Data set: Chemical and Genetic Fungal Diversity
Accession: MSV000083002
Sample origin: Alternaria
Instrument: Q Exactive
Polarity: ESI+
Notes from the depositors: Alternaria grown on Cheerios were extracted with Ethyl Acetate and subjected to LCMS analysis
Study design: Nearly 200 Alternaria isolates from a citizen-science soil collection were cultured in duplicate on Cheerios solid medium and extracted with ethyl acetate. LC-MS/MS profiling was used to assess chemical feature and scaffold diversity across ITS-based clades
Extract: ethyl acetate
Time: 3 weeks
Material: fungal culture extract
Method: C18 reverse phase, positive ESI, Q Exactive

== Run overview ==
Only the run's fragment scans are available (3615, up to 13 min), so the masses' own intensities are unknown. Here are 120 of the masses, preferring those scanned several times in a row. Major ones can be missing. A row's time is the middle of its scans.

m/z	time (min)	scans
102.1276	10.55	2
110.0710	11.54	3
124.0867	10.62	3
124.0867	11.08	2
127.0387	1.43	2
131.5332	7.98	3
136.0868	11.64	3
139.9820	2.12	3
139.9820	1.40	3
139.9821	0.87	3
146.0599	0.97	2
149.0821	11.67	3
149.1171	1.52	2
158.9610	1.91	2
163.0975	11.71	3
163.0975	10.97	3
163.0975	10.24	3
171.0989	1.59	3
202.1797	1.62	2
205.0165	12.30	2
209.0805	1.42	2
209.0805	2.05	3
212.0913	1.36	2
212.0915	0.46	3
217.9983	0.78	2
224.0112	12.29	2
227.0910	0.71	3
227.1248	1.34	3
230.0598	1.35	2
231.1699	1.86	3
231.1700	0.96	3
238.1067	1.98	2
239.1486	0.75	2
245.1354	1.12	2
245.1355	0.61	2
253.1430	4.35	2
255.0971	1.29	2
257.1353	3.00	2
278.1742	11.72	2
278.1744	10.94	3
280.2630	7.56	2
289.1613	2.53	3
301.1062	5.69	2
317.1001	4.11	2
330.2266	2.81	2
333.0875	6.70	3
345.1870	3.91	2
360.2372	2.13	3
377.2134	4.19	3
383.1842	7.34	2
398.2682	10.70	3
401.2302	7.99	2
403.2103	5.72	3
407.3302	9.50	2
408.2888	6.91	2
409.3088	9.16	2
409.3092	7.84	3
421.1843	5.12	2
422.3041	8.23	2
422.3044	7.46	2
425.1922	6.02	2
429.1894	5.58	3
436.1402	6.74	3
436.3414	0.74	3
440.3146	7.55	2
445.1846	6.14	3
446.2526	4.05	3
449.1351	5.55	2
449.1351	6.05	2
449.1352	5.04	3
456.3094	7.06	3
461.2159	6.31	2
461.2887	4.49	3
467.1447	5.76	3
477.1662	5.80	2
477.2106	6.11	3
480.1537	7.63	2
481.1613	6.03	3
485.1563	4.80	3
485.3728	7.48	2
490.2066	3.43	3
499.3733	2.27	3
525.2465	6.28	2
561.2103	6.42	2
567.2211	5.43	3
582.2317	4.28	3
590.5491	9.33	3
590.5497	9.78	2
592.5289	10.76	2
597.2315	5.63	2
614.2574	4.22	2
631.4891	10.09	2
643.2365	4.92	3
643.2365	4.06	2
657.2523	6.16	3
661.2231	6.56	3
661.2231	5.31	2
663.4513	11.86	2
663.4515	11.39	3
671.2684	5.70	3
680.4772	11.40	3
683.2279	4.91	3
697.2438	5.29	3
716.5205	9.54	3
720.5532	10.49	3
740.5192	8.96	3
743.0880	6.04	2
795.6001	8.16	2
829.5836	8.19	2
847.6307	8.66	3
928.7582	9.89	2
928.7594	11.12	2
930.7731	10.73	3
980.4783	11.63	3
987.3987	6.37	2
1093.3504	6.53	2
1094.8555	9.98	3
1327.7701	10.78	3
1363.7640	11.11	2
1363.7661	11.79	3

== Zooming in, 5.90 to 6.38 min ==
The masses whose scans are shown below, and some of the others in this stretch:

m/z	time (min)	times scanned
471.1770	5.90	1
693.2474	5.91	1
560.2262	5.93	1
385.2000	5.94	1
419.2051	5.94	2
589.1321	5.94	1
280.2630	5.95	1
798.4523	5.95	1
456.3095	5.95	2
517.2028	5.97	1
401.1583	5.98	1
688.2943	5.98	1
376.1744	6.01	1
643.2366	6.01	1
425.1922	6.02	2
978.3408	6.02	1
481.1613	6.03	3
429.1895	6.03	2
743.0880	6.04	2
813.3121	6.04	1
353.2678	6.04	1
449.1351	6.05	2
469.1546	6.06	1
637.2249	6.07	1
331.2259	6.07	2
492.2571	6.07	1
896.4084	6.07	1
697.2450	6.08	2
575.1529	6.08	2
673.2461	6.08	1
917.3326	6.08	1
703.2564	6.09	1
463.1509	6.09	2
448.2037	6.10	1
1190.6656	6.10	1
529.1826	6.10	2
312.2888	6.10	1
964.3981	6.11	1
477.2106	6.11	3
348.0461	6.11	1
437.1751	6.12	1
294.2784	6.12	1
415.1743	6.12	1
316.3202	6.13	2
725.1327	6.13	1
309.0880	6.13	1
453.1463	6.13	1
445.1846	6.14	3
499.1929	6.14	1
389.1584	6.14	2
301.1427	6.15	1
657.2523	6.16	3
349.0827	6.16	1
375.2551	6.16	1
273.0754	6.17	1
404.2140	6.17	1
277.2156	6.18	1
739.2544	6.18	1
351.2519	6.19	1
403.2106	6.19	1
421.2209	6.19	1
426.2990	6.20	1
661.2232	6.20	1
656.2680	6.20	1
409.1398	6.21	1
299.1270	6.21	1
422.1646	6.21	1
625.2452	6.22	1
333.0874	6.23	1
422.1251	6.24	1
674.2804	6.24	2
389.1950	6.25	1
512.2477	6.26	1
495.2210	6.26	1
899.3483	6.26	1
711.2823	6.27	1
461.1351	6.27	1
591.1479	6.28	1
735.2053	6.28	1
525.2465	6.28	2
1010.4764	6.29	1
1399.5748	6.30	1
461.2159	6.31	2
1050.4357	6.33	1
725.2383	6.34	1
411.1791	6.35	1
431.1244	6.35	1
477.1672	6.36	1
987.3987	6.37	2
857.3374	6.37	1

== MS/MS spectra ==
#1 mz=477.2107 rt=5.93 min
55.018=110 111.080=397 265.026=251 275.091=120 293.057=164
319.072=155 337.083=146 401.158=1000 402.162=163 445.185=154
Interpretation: C25H33O9+; most likely C25H32O9 as [M+H]+. No structure assigned.
Fragment ions: 55.018 C3H3O+; 111.080 C7H11O+; 275.091 C15H15O5+; 401.158 C22H25O7+ loss of C3H8O2; 445.185 C24H29O8+ loss of CH4O

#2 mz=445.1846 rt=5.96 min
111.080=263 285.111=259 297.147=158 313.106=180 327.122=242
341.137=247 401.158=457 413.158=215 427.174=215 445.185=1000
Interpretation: Composition C24H29O8+; not identified further.
Fragment ions: 111.080 C7H11O+; 285.111 C17H17O4+ loss of C7H12O4; 297.147 C19H21O3+ loss of C5H8O5; 313.106 C18H17O5+ loss of C6H12O3; 327.122 C19H19O5+ loss of C5H10O3; 341.137 C20H21O5+ loss of C4H8O3; 401.158 C22H25O7+ loss of C2H4O; 413.158 C23H25O7+ loss of CH4O; 427.174 C24H27O7+ loss of H2O; 445.185 precursor

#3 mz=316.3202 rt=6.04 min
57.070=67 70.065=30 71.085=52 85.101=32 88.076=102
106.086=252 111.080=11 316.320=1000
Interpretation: Composition C19H42NO2+; not identified further.
Fragment ions: 57.070 C4H9+; 71.085 C5H11+; 85.101 C6H13+; 111.080 C7H11O+; 316.320 precursor

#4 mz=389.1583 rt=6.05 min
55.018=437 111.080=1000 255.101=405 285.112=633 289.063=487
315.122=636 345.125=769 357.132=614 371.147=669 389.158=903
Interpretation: Composition C21H25O7+; not identified further.
Fragment ions: 55.018 C3H3O+; 111.080 C7H11O+; 255.101 C16H15O3+ loss of C5H10O4; 285.112 C17H17O4+ loss of C4H8O3; 315.122 C18H19O5+ loss of C3H6O2; 357.132 C20H21O6+ loss of CH4O; 371.147 C21H23O6+ loss of H2O; 389.158 precursor

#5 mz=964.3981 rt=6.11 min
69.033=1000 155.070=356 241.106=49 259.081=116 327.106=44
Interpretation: Tentative composition C41H67NNaO23+. Another ion of the same compound would help confirm this.
Fragment ions: 69.033 C4H5O+; 155.070 C8H11O3+; 241.106 C12H17O5+; 259.081 C11H15O7+; 327.106 C15H19O8+

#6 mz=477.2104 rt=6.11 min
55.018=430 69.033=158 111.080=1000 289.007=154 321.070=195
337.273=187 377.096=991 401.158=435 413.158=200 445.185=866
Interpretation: C25H33O9+; most likely C25H32O9 as [M+H]+. No structure assigned.
Fragment ions: 55.018 C3H3O+; 69.033 C4H5O+; 111.080 C7H11O+; 401.158 C22H25O7+ loss of C3H8O2; 413.158 C23H25O7+; 445.185 C24H29O8+ loss of CH4O

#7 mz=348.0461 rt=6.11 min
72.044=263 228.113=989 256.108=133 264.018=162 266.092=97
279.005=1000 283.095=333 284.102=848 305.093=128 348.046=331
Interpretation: Tentative composition C15H14N3O3S2+.
Fragment ions: 72.044 C3H6NO+; 228.113 C13H14N3O+ loss of C2O2S2; 256.108 C14H14N3O2+ loss of COS2; 266.092 C15H12N3O2+ loss of H2OS2; 283.095 C15H13N3O3+•; 284.102 C15H14N3O3+ loss of S2; 348.046 precursor

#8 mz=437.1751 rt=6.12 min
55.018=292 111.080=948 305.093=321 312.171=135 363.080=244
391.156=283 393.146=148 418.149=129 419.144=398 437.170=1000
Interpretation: By mass alone: 111.080 C7H11O+, 55.018 C3H3O+. No formula scored well. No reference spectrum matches.

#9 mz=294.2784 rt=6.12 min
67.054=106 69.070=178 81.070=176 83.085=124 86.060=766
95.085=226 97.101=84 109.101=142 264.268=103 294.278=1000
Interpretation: Composition C19H36NO+; not identified further.
Fragment ions: 67.054 C5H7+; 69.070 C5H9+; 81.070 C6H9+; 83.085 C6H11+; 86.060 C4H8NO+; 95.085 C7H11+ loss of C12H25NO; 97.101 C7H13+ loss of C12H23NO; 109.101 C8H13+ loss of C11H23NO; 264.268 C18H34N+ loss of CH2O; 294.278 precursor

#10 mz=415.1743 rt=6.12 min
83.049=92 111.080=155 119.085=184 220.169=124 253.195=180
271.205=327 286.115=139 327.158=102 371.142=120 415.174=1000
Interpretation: C23H27O7+; most likely C23H26O7 as [M+H]+. No structure assigned.
Fragment ions: 83.049 C5H7O+; 111.080 C7H11O+; 119.085 C9H11+; 253.195 C19H25+ loss of C4H2O7; 327.158 C20H23O4+ loss of C3H4O3; 415.174 precursor

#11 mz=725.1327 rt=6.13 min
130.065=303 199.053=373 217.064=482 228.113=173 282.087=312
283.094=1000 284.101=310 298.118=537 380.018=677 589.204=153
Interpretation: By mass alone: 130.065 C9H8N+. Possible markers: 130.065 (indole methylene). No formula scored well. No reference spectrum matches.

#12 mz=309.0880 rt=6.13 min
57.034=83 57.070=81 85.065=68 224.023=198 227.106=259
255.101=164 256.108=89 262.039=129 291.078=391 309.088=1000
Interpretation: Tentative composition C16H18ClO4+.
Fragment ions: 57.034 C3H5O+; 57.070 C4H9+; 85.065 C5H9O+; 224.023 C11H9ClO3+•; 227.106 C15H15O2+ loss of CH3ClO2; 255.101 C16H15O3+; 256.108 C16H16O3+•; 262.039 C14H11ClO3+•; 291.078 C16H16ClO3+ loss of H2O; 309.088 precursor

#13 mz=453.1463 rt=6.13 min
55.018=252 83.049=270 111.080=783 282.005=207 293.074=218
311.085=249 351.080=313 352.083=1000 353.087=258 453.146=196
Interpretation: By mass alone: 111.080 C7H11O+, 83.049 C5H7O+, 55.018 C3H3O+. No formula scored well. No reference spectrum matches.

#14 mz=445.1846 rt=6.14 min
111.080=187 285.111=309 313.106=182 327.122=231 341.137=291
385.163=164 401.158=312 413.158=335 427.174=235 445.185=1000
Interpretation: Composition C24H29O8+; not identified further.
Fragment ions: 111.080 C7H11O+; 285.111 C17H17O4+ loss of C7H12O4; 313.106 C18H17O5+ loss of C6H12O3; 327.122 C19H19O5+ loss of C5H10O3; 341.137 C20H21O5+ loss of C4H8O3; 385.163 C22H25O6+ loss of C2H4O2; 401.158 C22H25O7+ loss of C2H4O; 413.158 C23H25O7+ loss of CH4O; 427.174 C24H27O7+ loss of H2O; 445.185 precursor

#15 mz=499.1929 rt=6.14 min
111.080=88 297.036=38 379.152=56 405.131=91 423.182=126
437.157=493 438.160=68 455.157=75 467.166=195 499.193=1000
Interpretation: This mass peaks at the same time as that of scan 1, and the two masses fit one molecule, C25H32O9, as [M+H]+ there and [M+Na]+ here. That would make the ion C25H32NaO9+.
Fragment ions: 111.080 C7H11O+; 297.036 C14H10NaO6+; 437.157 C23H26NaO7+ loss of C2H6O2; 467.166 C24H28NaO8+ loss of CH4O; 499.193 precursor

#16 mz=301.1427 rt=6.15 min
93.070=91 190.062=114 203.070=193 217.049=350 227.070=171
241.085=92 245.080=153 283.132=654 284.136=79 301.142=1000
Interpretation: Composition C18H21O4+; not identified further.
Fragment ions: 93.070 C7H9+; 190.062 C11H10O3+•; 203.070 C12H11O3+ loss of C6H10O; 217.049 C12H9O4+ loss of C6H12; 227.070 C14H11O3+ loss of C4H10O; 241.085 C15H13O3+ loss of C3H8O; 245.080 C14H13O4+ loss of C4H8; 283.132 C18H19O3+ loss of H2O; 301.142 precursor

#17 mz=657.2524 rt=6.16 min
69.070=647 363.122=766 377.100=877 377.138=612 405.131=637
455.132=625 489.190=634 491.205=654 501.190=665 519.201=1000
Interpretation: C34H41O13+; most likely C34H40O13 as [M+H]+. No structure assigned.
Fragment ions: 69.070 C5H9+; 363.122 C22H19O5+; 377.100 C22H17O6+; 377.138 C23H21O5+; 405.131 C24H21O6+; 455.132 C24H23O9+; 489.190 C29H29O7+ loss of C5H12O6; 491.205 C29H31O7+ loss of C5H10O6; 519.201 C30H31O8+ loss of C4H10O5

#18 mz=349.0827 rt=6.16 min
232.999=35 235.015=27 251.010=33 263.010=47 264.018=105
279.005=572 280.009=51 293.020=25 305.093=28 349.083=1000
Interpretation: Formula candidates: C17H18O6P+, score 0.83; C18H18ClO5+, score 0.09. If right, neutral C17H17O6P, [M+H]+. Assuming C17H18O6P+: assigned ions: 305.093 C16H18O4P+, 293.020 C13H10O6P+, 279.005 C12H8O6P+, 263.010 C12H8O5P+, 251.010 C11H8O5P+, 235.015 C11H8O4P+, 232.999 C11H6O4P+. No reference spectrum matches.

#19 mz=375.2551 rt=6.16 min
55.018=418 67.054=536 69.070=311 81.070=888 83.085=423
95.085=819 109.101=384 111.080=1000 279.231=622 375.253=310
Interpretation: By mass alone: 111.080 C7H11O+, 109.101 C8H13+, 95.085 C7H11+, 83.085 C6H11+, 81.070 C6H9+, 69.070 C5H9+, 67.054 C5H7+, 55.018 C3H3O+. Formula candidates: C20H39O4S+, score 0.42. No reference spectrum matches.

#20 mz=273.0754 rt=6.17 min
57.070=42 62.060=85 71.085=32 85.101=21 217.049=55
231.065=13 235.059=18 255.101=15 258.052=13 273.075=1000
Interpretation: Tentative composition C15H13O5+. May be an in-source fragment.

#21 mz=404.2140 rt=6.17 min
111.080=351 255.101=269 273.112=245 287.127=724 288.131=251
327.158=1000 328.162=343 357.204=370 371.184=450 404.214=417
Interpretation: C23H31O6+; most likely C23H30O6 as [M+H]+. No structure assigned. The selected precursor is its M+1 isotope peak.

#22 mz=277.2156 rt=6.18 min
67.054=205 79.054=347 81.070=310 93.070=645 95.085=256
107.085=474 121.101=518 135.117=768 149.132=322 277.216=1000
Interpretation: Composition C18H29O2+; not identified further.
Fragment ions: 67.054 C5H7+; 79.054 C6H7+ loss of C12H22O2; 81.070 C6H9+ loss of C12H20O2; 93.070 C7H9+ loss of C11H20O2; 95.085 C7H11+ loss of C11H18O2; 107.085 C8H11+ loss of C10H18O2; 121.101 C9H13+ loss of C9H16O2; 135.117 C10H15+ loss of C8H14O2; 149.132 C11H17+ loss of C7H12O2; 277.216 precursor

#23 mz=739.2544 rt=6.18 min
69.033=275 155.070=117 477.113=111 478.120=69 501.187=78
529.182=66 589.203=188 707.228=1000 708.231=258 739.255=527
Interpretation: Losses from the precursor: CH4O to 707.228. By mass alone: 155.070 C8H11O3+, 69.033 C4H5O+. Formula candidates: C33H43N2O17+, score 0.39. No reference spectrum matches.

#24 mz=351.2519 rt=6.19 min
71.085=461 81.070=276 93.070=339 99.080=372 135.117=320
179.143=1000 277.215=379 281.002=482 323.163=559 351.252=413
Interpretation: Composition C21H35O4+; not identified further.
Fragment ions: 71.085 C5H11+; 81.070 C6H9+; 93.070 C7H9+; 99.080 C6H11O+; 135.117 C10H15+; 179.143 C12H19O+ loss of C9H16O3; 277.215 C18H29O2+ loss of C3H6O2; 351.252 precursor

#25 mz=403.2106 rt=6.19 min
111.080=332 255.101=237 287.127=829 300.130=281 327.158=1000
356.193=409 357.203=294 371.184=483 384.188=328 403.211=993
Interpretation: C23H31O6+; most likely C23H30O6 as [M+H]+. No structure assigned.
Fragment ions: 111.080 C7H11O+; 255.101 C16H15O3+ loss of C7H16O3; 287.127 C17H19O4+ loss of C6H12O2; 327.158 C20H23O4+ loss of C3H8O2; 371.184 C22H27O5+ loss of CH4O; 403.211 precursor

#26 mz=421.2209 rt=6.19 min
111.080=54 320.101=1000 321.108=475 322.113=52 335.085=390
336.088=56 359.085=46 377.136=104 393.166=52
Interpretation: Composition C23H33O7+; not identified further. A better scan would help confirm this. Much of the strong signal is not assigned to this ion.

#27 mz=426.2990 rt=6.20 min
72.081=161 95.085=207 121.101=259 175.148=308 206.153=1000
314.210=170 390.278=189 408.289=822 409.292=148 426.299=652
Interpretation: Composition C27H40NO3+; not identified further.
Fragment ions: 72.081 C4H10N+; 95.085 C7H11+; 121.101 C9H13+; 175.148 C13H19+; 206.153 C13H20NO+; 314.210 C20H28NO2+ loss of C7H12O; 390.278 C27H36NO+ loss of 2 H2O; 408.289 C27H38NO2+ loss of H2O; 426.299 precursor

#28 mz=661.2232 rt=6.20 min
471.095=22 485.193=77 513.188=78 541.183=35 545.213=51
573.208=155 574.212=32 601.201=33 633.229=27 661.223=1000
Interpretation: Level 2: C34H38O12 | [M+Na]+ | CC(=O)OC1(C)C(=O)C2=COC3(C=C2C(=C2C(=O)C(C)(OC(C)=O)C(=O)C4=COC5(CCCC(C)O5)CC42)C1=O)CCCC(C)O3.
Fragment ions: 485.193 C28H30NaO6+ loss of C6H8O6; 573.208 C31H34NaO9+ loss of C3H4O3; 601.201 C32H34NaO10+ loss of C2H4O2; 633.229 C33H38NaO11+ loss of CO; 661.223 precursor

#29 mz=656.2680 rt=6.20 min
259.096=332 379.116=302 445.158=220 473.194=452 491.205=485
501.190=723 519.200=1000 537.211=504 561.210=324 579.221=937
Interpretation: Elutes with scan 28, and the two masses fit one molecule, C34H38O12, as [M+Na]+ there and [M+NH4]+ here. That would make the ion C34H42NO12+.
Fragment ions: 259.096 C15H15O4+; 379.116 C22H19O6+; 445.158 C19H27NO11+•; 473.194 C29H29O6+ loss of C5H13NO6; 491.205 C29H31O7+ loss of C5H11NO5; 519.200 C30H31O8+ loss of C4H11NO4; 537.211 C30H33O9+ loss of C4H9NO3; 561.210 C32H33O9+; 579.221 C32H35O10+ loss of C2H7NO2

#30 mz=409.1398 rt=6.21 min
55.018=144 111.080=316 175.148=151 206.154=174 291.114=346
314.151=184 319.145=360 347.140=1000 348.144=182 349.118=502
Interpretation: Tentative composition C21H26ClO6+.
Fragment ions: 55.018 C3H3O+; 111.080 C7H11O+; 175.148 C13H19+; 291.114 C17H20ClO2+ loss of C4H6O4; 314.151 C19H22O4+•; 319.145 C19H24ClO2+ loss of C2H2O4; 347.140 C20H24ClO3+ loss of CH2O3

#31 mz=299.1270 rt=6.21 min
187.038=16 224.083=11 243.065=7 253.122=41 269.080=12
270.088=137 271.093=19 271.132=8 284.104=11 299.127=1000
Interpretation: Composition C18H19O4+; not identified further.
Fragment ions: 187.038 C11H7O3+ loss of C7H12O; 243.065 C14H11O4+ loss of C4H8; 253.122 C17H17O2+ loss of CH2O2; 269.080 C16H13O4+ loss of C2H6; 270.088 C16H14O4+•; 271.132 C17H19O3+ loss of CO; 299.127 precursor

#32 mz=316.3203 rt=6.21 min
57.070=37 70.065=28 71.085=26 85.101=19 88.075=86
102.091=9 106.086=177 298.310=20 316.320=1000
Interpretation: Composition C19H42NO2+; not identified further.
Fragment ions: 57.070 C4H9+; 71.085 C5H11+; 85.101 C6H13+; 298.310 C19H40NO+ loss of H2O; 316.320 precursor

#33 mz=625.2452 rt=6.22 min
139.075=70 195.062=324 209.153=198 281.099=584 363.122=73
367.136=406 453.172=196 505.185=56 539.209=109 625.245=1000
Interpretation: Tentatively CC1CC(=O)OC(C)CC(=O)OC(C)CC(=O)OC(C)CC(=O)OC(C)CC(=O)OC(C)CC(=O)OC(C)CC(=O)O1 (C28H42O14, [M+Na]+).
Ranked candidates for C28H42O14 [M+Na]+: 0.54 CC1CC(=O)OC(C)CC(=O)OC(C)CC(=O)OC(C)CC(=O)OC(C)CC(=O)OC(C)CC(=O)OC(C)CC(=O)O1; 0.06 CCC1OC(=O)C(CC)OC(=O)C(CC)OC(=O)C(CC)OC(=O)C(CC)OC(=O)C(CC)OC(=O)C(CC)OC1=O; 0.40 something else
Fragment ions: 139.075 C8H11O2+; 195.062 C8H12NaO4+; 209.153 C13H21O2+; 281.099 C12H18NaO6+; 367.136 C16H24NaO8+; 453.172 C20H30NaO10+ loss of C8H12O4; 625.245 precursor

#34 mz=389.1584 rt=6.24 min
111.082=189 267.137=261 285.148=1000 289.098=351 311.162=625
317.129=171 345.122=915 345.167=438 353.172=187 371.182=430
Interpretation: Composition C21H25O7+; not identified further.

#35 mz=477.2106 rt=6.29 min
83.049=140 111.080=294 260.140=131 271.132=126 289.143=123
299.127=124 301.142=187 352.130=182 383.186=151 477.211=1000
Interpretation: Tentative composition C25H33O9+.
Fragment ions: 83.049 C5H7O+; 111.080 C7H11O+; 260.140 C16H20O3+•; 271.132 C17H19O3+; 289.143 C17H21O4+ loss of C8H12O5; 299.127 C18H19O4+ loss of C7H14O5; 301.142 C18H21O4+ loss of C7H12O5; 383.186 C23H27O5+ loss of C2H6O4; 477.211 precursor

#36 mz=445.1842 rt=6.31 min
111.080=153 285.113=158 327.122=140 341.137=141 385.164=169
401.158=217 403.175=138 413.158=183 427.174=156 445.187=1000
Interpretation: Composition C24H29O8+; not identified further.
Fragment ions: 111.080 C7H11O+; 285.113 C17H17O4+ loss of C7H12O4; 327.122 C19H19O5+ loss of C5H10O3; 341.137 C20H21O5+ loss of C4H8O3; 385.164 C22H25O6+ loss of C2H4O2; 401.158 C22H25O7+ loss of C2H4O; 403.175 C22H27O7+ loss of C2H2O; 413.158 C23H25O7+ loss of CH4O; 427.174 C24H27O7+ loss of H2O; 445.187 precursor

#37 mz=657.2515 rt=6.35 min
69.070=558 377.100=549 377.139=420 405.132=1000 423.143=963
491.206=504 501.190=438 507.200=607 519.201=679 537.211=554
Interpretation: C34H41O13+; most likely C34H40O13 as [M+H]+. No structure assigned.
Fragment ions: 69.070 C5H9+; 377.100 C22H17O6+; 377.139 C23H21O5+; 405.132 C24H21O6+; 423.143 C24H23O7+; 491.206 C29H31O7+ loss of C5H10O6; 507.200 C29H31O8+ loss of C5H10O5; 519.201 C30H31O8+ loss of C4H10O5; 537.211 C30H33O9+ loss of C4H8O4

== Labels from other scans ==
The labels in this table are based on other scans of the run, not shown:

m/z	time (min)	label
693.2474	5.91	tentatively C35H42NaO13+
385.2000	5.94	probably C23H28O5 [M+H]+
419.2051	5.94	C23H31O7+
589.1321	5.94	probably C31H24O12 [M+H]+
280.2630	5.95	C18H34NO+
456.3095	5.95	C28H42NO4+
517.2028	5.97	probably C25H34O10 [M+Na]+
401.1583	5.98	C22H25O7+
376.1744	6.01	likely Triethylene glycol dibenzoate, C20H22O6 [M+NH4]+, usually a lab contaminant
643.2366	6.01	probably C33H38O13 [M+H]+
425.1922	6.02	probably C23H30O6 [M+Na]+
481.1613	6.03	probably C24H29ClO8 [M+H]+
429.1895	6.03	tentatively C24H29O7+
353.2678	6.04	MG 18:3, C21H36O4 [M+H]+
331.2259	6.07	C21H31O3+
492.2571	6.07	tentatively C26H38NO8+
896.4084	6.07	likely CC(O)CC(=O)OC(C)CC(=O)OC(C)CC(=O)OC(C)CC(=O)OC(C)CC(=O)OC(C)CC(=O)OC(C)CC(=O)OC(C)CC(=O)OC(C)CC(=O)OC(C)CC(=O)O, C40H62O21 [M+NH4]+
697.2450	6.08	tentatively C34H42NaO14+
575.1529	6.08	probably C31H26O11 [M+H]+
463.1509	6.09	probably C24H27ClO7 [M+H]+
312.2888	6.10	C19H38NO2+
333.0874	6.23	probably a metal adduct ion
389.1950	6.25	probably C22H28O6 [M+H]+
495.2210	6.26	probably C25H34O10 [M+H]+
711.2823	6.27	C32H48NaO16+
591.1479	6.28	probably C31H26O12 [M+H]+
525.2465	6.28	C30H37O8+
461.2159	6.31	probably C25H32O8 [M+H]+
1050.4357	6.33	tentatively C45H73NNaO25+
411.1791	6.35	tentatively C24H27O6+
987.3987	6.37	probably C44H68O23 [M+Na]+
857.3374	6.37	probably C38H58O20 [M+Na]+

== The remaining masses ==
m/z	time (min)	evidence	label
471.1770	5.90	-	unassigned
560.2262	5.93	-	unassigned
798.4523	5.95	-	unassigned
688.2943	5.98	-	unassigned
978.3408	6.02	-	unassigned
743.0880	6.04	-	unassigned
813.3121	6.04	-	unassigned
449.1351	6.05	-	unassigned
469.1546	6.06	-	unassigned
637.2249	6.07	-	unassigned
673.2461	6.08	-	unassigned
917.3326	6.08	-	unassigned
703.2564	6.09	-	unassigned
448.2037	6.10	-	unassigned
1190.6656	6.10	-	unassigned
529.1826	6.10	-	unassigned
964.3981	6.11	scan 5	tentatively C41H67NNaO23+
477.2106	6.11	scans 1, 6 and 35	probably C25H32O9 [M+H]+
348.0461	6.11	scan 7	tentatively C15H14N3O3S2+
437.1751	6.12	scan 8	unassigned
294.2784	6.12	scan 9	C19H36NO+
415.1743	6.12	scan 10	probably C23H26O7 [M+H]+
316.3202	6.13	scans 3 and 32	C19H42NO2+
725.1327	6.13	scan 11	unassigned
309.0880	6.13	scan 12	tentatively C16H18ClO4+
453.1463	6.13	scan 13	unassigned
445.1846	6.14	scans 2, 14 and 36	C24H29O8+
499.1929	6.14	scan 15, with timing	probably [M+Na]+ of the molecule that gives 477.2106 (C25H32O9)
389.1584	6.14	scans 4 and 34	C21H25O7+
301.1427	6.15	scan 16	C18H21O4+
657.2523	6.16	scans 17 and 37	probably C34H40O13 [M+H]+
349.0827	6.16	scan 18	unassigned
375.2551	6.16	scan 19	unassigned
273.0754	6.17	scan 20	tentatively C15H13O5+
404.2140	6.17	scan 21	perhaps an isotope peak of C23H31O6+
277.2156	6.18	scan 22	C18H29O2+
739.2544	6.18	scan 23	unassigned
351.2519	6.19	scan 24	C21H35O4+
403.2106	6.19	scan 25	probably C23H30O6 [M+H]+
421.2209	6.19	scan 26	probably C23H33O7+ (the spectrum may be mixed)
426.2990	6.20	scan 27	C27H40NO3+
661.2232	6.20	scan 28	putatively CC(=O)OC1(C)C(=O)C2=COC3(C=C2C(=C2C(=O)C(C)(OC(C)=O)C(=O)C4=COC5(CCCC(C)O5)CC42)C1=O)CCCC(C)O3, C34H38O12 [M+Na]+
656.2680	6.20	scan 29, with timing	probably [M+NH4]+ of the molecule that gives 661.2232 (C34H38O12)
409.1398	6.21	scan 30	tentatively C21H26ClO6+
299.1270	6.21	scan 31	C18H19O4+
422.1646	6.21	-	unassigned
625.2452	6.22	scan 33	tentatively CC1CC(=O)OC(C)CC(=O)OC(C)CC(=O)OC(C)CC(=O)OC(C)CC(=O)OC(C)CC(=O)OC(C)CC(=O)O1, C28H42O14 [M+Na]+, usually a lab contaminant
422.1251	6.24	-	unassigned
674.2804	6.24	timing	probably [M+NH4]+ of the molecule that gives 657.2523 (C34H40O13)
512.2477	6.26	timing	probably [M+NH4]+ of the molecule that gives 495.2210 (C25H34O10)
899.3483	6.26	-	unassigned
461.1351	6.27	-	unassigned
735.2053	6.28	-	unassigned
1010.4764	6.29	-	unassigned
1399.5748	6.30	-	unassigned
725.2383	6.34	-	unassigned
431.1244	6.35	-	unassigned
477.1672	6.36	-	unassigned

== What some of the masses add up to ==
- At 6.11 min, 2 masses probably come from one molecule, C25H32O9: 477.2106 [M+H]+ and 499.1929 [M+Na]+.
- At 6.16 min, 2 masses probably come from one molecule, C34H40O13: 657.2523 [M+H]+ and 674.2804 [M+NH4]+.
- At 6.20 min, 2 masses probably come from one molecule, putatively CC(=O)OC1(C)C(=O)C2=COC3(C=C2C(=C2C(=O)C(C)(OC(C)=O)C(=O)C4=COC5(CCCC(C)O5)CC42)C1=O)CCCC(C)O3 (C34H38O12): 661.2232 [M+Na]+ and 656.2680 [M+NH4]+.
- At 6.26 min, 2 masses probably come from one molecule, C25H34O10: 495.2210 [M+H]+ and 512.2477 [M+NH4]+.